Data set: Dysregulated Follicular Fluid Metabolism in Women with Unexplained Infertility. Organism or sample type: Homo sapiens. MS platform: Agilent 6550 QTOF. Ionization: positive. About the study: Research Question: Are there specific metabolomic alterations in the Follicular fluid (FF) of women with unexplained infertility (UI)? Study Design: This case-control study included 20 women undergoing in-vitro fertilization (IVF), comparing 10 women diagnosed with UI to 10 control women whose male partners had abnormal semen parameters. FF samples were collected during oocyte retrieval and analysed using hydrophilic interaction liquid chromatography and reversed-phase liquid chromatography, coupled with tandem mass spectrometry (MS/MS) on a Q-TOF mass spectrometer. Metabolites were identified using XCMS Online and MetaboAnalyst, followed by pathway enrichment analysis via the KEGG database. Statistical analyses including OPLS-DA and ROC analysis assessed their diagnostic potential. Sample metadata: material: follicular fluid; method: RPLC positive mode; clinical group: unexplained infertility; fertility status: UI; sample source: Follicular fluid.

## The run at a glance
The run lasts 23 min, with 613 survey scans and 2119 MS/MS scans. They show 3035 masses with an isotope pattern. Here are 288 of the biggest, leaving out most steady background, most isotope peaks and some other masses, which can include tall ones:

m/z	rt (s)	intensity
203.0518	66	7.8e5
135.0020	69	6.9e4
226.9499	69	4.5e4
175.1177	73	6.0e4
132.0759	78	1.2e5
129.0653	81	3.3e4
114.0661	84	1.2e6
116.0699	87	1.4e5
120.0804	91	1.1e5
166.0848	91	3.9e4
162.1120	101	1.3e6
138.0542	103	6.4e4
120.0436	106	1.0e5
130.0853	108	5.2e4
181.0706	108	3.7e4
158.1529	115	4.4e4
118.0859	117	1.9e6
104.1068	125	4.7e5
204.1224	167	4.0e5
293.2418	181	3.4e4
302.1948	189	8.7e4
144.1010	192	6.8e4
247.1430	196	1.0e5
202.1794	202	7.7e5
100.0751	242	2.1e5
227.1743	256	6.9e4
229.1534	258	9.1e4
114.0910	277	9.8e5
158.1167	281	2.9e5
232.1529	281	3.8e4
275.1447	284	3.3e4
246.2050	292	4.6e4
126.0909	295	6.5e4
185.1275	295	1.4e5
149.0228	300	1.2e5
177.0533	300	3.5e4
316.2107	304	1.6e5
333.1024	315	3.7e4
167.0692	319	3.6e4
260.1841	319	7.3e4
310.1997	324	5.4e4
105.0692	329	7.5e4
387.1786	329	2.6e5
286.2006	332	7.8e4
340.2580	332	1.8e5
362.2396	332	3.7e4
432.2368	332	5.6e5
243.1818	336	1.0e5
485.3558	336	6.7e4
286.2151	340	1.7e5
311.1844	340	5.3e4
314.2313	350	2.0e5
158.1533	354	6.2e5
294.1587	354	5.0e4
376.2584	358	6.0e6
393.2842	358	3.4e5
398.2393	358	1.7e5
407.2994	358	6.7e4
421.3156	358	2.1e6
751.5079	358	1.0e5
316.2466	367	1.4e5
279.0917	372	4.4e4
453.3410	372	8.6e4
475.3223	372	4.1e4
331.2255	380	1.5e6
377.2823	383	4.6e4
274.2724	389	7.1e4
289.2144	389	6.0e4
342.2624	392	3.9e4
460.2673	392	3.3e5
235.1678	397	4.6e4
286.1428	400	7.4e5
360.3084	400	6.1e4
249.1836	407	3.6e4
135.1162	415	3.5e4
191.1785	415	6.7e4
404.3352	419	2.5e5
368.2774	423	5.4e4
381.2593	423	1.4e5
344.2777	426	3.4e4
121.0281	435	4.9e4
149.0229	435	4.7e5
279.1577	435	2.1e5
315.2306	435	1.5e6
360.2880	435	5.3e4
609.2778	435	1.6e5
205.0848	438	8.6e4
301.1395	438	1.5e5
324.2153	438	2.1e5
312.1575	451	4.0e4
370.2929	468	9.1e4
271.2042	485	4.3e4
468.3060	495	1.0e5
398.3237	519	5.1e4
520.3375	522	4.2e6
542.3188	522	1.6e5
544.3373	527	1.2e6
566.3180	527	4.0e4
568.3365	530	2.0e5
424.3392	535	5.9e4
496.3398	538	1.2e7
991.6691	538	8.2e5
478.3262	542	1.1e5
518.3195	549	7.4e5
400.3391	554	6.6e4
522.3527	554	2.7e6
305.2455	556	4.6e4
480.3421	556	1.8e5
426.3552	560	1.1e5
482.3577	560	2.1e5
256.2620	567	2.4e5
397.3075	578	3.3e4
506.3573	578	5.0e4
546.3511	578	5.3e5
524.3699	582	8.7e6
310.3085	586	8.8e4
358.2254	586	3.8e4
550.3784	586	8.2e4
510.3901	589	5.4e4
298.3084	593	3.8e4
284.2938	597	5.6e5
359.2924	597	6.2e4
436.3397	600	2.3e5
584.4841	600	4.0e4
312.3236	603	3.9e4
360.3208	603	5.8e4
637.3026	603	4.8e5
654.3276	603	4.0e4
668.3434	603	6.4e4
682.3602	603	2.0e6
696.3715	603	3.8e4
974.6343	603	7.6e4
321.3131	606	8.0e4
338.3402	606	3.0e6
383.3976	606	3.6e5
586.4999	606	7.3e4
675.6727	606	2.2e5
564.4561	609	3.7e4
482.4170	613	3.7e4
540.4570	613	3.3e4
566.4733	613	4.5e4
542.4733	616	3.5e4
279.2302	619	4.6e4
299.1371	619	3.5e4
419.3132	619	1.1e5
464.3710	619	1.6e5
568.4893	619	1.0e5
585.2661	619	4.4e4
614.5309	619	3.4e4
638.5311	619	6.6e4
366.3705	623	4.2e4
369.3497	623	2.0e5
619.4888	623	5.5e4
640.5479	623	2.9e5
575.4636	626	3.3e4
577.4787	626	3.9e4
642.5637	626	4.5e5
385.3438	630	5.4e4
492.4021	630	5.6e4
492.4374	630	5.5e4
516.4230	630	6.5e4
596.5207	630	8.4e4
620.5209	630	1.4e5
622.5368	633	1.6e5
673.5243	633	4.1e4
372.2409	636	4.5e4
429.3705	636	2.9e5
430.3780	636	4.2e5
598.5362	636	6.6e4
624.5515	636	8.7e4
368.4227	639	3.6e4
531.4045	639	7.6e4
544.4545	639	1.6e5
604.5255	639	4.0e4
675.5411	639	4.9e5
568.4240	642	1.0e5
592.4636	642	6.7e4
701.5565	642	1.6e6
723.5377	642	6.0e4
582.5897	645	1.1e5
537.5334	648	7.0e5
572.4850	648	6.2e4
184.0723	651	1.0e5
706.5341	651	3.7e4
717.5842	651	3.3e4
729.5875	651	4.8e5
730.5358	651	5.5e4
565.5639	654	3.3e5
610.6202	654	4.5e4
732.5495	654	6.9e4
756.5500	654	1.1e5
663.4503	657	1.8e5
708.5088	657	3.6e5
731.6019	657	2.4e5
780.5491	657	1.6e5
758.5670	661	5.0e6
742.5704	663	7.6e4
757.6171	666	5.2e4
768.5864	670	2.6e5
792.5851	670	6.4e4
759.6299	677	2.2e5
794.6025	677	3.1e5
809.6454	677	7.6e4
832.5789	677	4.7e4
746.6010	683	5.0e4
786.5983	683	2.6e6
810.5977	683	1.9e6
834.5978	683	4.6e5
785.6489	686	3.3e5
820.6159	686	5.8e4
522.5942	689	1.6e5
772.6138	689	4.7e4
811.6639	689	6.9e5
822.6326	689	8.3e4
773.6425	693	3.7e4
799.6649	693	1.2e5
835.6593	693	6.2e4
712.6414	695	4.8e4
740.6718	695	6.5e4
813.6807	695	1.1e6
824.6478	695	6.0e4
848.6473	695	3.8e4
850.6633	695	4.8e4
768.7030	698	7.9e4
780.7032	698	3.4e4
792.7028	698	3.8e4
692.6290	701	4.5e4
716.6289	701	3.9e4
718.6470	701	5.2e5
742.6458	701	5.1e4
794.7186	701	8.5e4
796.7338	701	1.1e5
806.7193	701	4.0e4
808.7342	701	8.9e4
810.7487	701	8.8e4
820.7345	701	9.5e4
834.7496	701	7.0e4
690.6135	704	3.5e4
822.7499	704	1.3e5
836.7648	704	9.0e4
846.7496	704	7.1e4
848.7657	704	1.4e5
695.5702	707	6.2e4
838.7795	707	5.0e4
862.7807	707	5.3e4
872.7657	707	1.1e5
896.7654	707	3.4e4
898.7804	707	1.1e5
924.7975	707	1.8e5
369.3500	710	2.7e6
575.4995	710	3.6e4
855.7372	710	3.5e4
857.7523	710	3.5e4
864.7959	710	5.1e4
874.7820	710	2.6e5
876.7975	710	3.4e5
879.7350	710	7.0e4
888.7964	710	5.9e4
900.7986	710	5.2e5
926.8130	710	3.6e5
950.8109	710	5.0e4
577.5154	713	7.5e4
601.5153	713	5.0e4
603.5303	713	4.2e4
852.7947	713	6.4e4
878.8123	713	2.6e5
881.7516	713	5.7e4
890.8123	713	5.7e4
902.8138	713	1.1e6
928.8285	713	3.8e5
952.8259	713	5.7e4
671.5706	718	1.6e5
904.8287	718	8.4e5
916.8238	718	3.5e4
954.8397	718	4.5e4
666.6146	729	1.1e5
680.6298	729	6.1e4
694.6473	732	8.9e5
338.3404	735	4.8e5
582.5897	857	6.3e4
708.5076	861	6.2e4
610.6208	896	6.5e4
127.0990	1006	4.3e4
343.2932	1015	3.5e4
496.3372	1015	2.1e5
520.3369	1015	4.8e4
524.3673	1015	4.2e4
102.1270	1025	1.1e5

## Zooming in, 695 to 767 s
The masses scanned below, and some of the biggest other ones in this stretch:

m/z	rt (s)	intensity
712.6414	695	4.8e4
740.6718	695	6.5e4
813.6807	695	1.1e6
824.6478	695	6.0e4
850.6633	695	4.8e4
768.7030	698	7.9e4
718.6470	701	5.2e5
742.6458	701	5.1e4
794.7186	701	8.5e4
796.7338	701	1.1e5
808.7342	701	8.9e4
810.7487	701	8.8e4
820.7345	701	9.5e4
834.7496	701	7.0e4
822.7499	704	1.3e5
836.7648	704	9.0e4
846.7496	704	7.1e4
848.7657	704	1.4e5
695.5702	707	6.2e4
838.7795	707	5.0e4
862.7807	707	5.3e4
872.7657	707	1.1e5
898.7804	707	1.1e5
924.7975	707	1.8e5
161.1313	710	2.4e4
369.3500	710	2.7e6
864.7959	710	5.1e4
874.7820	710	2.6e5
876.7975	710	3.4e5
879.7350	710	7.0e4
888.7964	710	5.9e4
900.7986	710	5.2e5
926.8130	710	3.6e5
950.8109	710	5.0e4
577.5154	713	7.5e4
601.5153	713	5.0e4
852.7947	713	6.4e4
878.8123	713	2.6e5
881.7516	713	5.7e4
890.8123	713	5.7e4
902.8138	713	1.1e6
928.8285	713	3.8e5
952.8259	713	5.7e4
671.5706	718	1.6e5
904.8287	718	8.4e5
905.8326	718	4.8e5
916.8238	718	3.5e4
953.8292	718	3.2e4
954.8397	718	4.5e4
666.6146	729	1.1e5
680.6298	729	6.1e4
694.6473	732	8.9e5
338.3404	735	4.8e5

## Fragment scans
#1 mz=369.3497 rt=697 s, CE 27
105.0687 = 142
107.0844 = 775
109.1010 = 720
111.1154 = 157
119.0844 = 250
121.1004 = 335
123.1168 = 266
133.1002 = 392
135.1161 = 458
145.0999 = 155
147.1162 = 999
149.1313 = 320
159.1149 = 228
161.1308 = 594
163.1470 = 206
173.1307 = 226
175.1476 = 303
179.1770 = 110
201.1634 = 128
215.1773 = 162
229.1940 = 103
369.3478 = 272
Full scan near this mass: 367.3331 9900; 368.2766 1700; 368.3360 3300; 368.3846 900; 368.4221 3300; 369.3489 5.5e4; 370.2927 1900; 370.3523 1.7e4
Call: Composition C27H45+; not identified further. Class: Steroids and steroid derivatives.
Peaks:
- m/z 105.0687 C8H9+
- m/z 107.0844 C8H11+
- m/z 109.1010 C8H13+
- m/z 111.1154 C8H15+
- m/z 119.0844 C9H11+
- m/z 121.1004 C9H13+
- m/z 123.1168 C9H15+
- m/z 133.1002 C10H13+
- m/z 135.1161 C10H15+
- m/z 145.0999 C11H13+
- m/z 147.1162 C11H15+
- m/z 149.1313 C11H17+
- m/z 159.1149 C12H15+
- m/z 161.1308 C12H17+
- m/z 163.1470 C12H19+
- m/z 173.1307 C13H17+
- m/z 175.1476 C13H19+
- m/z 201.1634 C15H21+
- m/z 215.1773 C16H23+
- m/z 229.1940 C17H25+
- m/z 369.3478 C27H45+ (precursor)

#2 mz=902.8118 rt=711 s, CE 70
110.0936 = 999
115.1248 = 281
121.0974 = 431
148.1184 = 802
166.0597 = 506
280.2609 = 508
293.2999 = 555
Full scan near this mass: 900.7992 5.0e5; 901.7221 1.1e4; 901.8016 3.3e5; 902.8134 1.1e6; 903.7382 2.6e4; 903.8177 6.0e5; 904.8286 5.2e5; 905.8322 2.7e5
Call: Ion formula probably C57H108NO6+. Much of the strong signal is not assigned to this ion.

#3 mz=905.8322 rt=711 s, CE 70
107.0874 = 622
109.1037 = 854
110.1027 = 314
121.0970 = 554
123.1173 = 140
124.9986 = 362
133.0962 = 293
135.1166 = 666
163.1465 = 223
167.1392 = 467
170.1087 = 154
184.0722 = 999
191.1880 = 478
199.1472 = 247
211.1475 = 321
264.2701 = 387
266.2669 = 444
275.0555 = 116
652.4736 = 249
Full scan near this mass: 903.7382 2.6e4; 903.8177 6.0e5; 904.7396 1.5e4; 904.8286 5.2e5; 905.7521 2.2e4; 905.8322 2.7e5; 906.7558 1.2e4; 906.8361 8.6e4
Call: Fragments with one fitting formula: 163.1465 C12H19+, 133.0962 C5H13N2O2+, 121.0970 C4H13N2O2+. No formula scored well. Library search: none.

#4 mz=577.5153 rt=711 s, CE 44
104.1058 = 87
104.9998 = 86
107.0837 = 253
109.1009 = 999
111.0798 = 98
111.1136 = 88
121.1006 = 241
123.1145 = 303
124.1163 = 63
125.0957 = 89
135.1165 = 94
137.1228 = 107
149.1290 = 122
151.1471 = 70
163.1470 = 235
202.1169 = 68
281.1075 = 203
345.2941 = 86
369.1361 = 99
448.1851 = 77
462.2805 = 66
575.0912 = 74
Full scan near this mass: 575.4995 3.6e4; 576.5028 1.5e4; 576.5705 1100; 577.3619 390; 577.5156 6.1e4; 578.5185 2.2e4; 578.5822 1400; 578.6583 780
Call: Ion formula probably C37H69O4+.
Peaks:
- m/z 109.1009 C8H13+
- m/z 111.0798 C7H11O+
- m/z 121.1006 C9H13+
- m/z 125.0957 C8H13O+
- m/z 135.1165 C10H15+
- m/z 151.1471 C11H19+
- m/z 163.1470 C12H19+

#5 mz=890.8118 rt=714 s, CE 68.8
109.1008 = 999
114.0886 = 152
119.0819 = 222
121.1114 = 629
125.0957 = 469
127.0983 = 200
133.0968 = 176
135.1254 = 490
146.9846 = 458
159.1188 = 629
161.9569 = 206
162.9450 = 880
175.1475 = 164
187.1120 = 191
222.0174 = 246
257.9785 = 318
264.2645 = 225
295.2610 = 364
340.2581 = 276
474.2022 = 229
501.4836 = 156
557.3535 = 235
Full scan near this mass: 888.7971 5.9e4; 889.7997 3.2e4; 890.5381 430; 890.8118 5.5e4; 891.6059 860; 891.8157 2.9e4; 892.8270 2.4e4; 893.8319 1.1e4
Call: Ion formula probably C56H108NO6+. Much of the strong signal is not assigned to this ion.

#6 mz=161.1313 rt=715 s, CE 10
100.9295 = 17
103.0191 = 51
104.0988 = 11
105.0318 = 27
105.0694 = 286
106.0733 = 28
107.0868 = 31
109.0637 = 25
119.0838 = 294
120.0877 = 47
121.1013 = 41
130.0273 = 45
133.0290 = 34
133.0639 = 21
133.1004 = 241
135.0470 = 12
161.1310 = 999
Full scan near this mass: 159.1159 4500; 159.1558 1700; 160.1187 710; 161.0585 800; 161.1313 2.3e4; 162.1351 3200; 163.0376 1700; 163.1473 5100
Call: This mass peaks at the same time as that of scan 1, which has this ion among its fragments, so it may be a piece broken off in the ion source. Going by this scan only: Ion formula probably C12H17+. The call may need more than this one scan.
Peaks:
- m/z 105.0694 C8H9+ loss of C4H8
- m/z 119.0838 C9H11+ loss of C3H6
- m/z 121.1013 C9H13+ loss of C3H4
- m/z 133.1004 C10H13+ loss of C2H4
- m/z 161.1310 C12H17+ (precursor)

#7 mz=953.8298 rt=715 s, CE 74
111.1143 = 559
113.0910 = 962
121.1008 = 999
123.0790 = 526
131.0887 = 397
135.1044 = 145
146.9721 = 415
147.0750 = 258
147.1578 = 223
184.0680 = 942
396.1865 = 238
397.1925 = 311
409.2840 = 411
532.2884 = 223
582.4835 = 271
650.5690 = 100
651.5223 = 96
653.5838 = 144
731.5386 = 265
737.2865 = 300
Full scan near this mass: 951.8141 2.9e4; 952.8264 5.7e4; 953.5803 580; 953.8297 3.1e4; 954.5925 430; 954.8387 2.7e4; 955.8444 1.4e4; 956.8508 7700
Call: Fragments with one fitting formula: 147.0750 C5H11N2O3+, 121.1008 C9H13+. No formula scored well. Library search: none.

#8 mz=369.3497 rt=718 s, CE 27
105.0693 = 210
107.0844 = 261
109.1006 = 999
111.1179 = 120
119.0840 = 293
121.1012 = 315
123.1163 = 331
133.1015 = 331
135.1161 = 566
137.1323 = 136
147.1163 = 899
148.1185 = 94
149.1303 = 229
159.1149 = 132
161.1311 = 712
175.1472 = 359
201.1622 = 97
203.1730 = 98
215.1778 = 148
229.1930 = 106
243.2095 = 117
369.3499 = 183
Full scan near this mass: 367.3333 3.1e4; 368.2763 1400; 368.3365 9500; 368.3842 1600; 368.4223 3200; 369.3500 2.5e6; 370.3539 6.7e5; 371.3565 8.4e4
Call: Composition C27H45+; not identified further. Class: Steroids and steroid derivatives.
Peaks:
- m/z 105.0693 C8H9+
- m/z 107.0844 C8H11+
- m/z 109.1006 C8H13+
- m/z 119.0840 C9H11+
- m/z 121.1012 C9H13+
- m/z 123.1163 C9H15+
- m/z 135.1161 C10H15+
- m/z 137.1323 C10H17+
- m/z 147.1163 C11H15+
- m/z 159.1149 C12H15+
- m/z 161.1311 C12H17+
- m/z 175.1472 C13H19+
- m/z 201.1622 C15H21+
- m/z 215.1778 C16H23+
- m/z 229.1930 C17H25+
- m/z 243.2095 C18H27+
- m/z 369.3499 C27H45+ (precursor)

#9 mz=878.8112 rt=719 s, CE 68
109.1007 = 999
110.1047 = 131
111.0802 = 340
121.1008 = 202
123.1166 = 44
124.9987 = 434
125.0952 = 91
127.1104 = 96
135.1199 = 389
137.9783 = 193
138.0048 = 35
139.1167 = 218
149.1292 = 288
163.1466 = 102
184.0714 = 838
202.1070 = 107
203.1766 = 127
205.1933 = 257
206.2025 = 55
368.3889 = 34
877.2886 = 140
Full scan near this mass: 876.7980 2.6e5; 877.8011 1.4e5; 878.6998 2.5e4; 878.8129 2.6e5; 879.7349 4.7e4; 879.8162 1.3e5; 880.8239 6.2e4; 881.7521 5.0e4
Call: Fragments with one fitting formula: 163.1466 C12H19+, 125.0952 C8H13O+, 121.1008 C9H13+, 111.0802 C7H11O+, 109.1007 C8H13+. No formula scored well. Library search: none.

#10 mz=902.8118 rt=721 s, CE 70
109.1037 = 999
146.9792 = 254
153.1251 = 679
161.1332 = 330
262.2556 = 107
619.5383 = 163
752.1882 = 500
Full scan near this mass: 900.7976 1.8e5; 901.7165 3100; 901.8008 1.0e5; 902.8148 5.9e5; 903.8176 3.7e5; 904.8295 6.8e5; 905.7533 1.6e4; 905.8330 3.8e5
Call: Ion formula probably C57H108NO6+. A better scan would help confirm this. Much of the strong signal is not assigned to this ion.

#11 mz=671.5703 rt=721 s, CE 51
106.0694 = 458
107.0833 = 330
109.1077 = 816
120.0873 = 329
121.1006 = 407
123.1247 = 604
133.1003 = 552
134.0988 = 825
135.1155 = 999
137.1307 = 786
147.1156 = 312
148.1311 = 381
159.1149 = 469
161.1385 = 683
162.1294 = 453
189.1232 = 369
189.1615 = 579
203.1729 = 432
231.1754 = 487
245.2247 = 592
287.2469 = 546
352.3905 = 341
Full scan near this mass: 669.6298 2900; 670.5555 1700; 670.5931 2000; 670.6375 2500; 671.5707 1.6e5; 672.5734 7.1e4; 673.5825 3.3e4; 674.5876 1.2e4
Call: Composition C45H76NaO2+; not identified further. Another ion of the same compound would help confirm this. Much of the strong signal is not assigned to this ion.

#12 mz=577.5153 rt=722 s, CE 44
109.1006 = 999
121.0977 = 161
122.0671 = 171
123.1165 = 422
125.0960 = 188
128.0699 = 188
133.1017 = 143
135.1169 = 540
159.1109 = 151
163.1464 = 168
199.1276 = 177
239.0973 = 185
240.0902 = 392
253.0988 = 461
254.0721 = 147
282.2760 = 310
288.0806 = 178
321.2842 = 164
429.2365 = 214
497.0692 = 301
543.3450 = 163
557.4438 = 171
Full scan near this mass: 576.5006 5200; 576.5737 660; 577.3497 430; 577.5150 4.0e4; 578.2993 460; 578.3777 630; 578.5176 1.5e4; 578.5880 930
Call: Ion formula probably C37H69O4+. Much of the strong signal is not assigned to this ion.

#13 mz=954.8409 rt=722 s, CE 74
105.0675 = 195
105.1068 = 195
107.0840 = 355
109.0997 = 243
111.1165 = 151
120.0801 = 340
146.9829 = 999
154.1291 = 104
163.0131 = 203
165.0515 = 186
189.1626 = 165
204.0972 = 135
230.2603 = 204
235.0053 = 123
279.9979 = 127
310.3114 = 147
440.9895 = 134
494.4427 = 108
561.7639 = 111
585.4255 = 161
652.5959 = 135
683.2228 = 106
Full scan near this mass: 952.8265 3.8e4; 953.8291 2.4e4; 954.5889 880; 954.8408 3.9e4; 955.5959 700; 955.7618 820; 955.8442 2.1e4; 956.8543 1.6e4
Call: Ion formula probably C61H112NO6+. Much of the strong signal is not assigned to this ion.

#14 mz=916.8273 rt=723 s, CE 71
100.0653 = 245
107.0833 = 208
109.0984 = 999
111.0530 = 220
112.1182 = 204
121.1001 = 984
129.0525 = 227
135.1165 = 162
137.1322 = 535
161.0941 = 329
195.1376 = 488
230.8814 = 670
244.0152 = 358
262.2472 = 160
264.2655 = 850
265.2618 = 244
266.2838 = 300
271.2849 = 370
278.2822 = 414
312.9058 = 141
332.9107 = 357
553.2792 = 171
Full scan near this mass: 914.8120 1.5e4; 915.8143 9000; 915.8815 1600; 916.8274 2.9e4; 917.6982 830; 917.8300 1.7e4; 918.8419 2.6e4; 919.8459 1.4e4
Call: Composition C58H110NO6+; not identified further. Much of the strong signal is not assigned to this ion.

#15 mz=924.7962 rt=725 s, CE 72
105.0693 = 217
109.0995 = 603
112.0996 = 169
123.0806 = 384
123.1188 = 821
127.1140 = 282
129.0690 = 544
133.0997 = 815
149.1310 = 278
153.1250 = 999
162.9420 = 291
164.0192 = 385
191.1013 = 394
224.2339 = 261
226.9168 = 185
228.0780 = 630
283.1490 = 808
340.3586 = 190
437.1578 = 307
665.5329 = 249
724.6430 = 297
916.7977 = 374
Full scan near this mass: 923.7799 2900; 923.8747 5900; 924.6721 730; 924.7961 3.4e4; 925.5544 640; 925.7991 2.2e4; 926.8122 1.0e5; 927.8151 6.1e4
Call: Fragments with one fitting formula: 149.1310 C11H17+, 133.0997 C10H13+, 129.0690 C10H9+, 105.0693 C8H9+. No formula scored well. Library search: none.

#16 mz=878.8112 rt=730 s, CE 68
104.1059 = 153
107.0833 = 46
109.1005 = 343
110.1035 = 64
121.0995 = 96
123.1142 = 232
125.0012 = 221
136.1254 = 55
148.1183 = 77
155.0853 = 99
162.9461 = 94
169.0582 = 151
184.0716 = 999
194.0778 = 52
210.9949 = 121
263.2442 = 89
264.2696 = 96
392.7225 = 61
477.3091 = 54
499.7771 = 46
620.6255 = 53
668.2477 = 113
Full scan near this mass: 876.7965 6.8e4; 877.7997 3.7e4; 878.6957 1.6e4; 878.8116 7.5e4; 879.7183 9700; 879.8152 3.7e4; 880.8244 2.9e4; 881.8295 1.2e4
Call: Fragments with one fitting formula: 109.1005 C8H13+, 104.1059 C5H14NO+. Commonly read as 104.1059 (choline), though other structures fit. No formula scored well. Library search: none.

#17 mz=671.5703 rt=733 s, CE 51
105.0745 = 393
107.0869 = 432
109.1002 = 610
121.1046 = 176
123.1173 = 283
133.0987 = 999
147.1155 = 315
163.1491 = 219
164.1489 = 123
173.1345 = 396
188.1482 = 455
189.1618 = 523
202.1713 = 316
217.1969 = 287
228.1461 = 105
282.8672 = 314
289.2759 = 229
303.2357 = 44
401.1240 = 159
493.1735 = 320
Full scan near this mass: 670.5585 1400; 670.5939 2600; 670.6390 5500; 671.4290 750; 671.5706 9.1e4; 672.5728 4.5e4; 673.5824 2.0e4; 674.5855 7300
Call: Ion formula probably C45H76NaO2+.

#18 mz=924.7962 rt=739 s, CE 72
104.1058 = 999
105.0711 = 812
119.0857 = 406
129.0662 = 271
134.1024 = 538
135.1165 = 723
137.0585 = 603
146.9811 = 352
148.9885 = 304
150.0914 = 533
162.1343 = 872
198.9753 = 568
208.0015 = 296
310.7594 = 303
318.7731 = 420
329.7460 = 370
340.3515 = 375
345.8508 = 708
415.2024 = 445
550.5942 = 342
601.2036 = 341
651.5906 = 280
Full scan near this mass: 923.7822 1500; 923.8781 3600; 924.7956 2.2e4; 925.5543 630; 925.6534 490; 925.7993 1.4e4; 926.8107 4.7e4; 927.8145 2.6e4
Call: Composition C59H106NO6+; not identified further.

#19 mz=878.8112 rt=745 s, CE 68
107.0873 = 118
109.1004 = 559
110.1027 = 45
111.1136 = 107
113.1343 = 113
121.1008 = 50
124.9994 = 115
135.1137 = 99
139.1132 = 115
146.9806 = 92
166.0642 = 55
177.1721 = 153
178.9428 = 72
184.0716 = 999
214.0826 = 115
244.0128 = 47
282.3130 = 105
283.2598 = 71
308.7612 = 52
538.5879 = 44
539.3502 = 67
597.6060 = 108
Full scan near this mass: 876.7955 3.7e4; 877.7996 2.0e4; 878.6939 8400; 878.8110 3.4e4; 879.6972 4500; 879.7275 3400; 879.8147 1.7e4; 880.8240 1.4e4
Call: Fragments with one fitting formula: 121.1008 C9H13+, 109.1004 C8H13+. No formula scored well. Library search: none.

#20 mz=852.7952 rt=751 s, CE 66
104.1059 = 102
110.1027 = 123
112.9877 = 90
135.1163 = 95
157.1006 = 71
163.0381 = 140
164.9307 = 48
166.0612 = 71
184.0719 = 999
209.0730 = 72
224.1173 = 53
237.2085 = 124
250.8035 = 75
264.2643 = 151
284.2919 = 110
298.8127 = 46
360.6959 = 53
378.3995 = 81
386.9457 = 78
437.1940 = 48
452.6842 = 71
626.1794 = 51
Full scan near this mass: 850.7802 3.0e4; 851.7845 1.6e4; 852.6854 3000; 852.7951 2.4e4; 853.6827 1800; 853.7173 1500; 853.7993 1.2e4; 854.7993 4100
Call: Fragments with one fitting formula: 157.1006 C12H13+, 135.1163 C10H15+, 104.1059 C5H14NO+. No formula scored well. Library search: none.

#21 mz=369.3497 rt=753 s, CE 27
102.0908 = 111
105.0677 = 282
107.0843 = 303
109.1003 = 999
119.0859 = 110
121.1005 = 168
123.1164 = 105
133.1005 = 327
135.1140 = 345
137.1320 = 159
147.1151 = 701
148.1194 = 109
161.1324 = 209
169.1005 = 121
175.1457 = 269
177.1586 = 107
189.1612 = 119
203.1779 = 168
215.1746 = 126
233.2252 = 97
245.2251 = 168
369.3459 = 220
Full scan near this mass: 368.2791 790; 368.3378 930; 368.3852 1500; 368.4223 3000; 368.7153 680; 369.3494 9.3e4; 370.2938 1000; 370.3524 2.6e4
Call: Ion formula probably C27H45+.
Peaks:
- m/z 107.0843 C8H11+
- m/z 109.1003 C8H13+
- m/z 121.1005 C9H13+
- m/z 123.1164 C9H15+
- m/z 133.1005 C10H13+
- m/z 137.1320 C10H17+
- m/z 147.1151 C11H15+
- m/z 161.1324 C12H17+
- m/z 203.1779 C15H23+
- m/z 233.2252 C17H29+
- m/z 245.2251 C18H29+
- m/z 369.3459 C27H45+ (precursor)

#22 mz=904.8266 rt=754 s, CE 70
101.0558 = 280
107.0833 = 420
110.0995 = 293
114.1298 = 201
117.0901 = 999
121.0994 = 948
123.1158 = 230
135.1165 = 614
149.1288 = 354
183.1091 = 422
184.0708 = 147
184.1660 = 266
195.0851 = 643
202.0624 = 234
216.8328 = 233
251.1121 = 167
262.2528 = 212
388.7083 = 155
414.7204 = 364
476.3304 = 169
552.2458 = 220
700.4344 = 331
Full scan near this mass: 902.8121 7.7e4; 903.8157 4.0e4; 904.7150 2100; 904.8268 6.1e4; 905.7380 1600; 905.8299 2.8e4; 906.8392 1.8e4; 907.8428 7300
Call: Fragments with one fitting formula: 135.1165 C10H15+, 123.1158 C9H15+, 117.0901 C6H13O2+. No formula scored well. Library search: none.

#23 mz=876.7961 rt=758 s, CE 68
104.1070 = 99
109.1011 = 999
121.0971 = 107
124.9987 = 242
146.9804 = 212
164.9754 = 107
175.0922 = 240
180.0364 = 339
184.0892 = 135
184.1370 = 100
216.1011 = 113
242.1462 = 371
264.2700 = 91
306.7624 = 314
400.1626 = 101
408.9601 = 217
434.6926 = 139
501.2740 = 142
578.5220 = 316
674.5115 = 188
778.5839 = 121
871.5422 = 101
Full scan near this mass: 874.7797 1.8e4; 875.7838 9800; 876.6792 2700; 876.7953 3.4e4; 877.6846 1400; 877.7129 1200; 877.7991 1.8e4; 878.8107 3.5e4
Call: Ion formula probably C55H106NO6+. Much of the strong signal is not assigned to this ion.

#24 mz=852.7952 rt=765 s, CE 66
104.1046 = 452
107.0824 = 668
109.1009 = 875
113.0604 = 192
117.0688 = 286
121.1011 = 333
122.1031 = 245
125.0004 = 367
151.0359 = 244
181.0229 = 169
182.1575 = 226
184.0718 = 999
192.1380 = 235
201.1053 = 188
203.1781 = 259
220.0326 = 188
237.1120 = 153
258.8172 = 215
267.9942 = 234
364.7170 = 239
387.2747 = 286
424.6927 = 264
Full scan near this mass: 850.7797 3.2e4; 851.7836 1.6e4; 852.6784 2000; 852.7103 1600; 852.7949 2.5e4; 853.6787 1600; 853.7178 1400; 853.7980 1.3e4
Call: Fragments with one fitting formula: 117.0688 C9H9+, 109.1009 C8H13+. No formula scored well. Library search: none.

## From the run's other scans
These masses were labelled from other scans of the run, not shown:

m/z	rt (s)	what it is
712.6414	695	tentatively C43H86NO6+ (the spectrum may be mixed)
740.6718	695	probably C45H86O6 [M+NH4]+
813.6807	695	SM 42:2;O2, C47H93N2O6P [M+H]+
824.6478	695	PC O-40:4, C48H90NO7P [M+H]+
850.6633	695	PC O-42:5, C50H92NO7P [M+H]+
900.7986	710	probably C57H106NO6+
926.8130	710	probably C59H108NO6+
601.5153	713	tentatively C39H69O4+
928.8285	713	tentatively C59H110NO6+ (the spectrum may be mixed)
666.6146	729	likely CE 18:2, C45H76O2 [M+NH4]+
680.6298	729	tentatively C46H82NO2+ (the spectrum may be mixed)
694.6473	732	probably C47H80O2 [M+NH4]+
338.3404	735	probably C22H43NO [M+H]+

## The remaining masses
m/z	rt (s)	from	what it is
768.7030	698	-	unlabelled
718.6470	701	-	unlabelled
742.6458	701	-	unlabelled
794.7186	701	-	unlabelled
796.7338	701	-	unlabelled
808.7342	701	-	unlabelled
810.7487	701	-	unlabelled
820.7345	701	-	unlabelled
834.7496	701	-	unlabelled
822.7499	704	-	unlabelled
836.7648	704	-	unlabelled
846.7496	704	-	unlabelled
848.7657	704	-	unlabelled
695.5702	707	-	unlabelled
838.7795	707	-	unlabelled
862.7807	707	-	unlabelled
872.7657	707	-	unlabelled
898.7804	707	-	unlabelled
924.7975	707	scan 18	probably C59H106NO6+
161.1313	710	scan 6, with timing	C12H17+, probably an in-source fragment of the molecule that gives 369.3500 (C27H45+)
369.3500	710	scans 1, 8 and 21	C27H45+
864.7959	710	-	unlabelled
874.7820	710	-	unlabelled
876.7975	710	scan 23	tentatively C55H106NO6+ (the spectrum may be mixed)
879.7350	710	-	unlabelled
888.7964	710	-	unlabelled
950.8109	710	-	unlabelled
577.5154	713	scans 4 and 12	tentatively C37H69O4+
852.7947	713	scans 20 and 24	unlabelled
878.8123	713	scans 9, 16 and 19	unlabelled
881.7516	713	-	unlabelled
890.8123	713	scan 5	tentatively C56H108NO6+ (the spectrum may be mixed)
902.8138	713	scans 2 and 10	tentatively C57H108NO6+ (the spectrum may be mixed)
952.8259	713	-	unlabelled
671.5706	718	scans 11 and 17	probably C45H76NaO2+ (the spectrum may be mixed)
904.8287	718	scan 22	unlabelled
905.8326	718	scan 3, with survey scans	probably an isotope peak of 904.8287
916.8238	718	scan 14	probably C58H110NO6+ (the spectrum may be mixed)
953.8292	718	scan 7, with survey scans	probably an isotope peak of 952.8259
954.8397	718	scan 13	tentatively C61H112NO6+ (the spectrum may be mixed)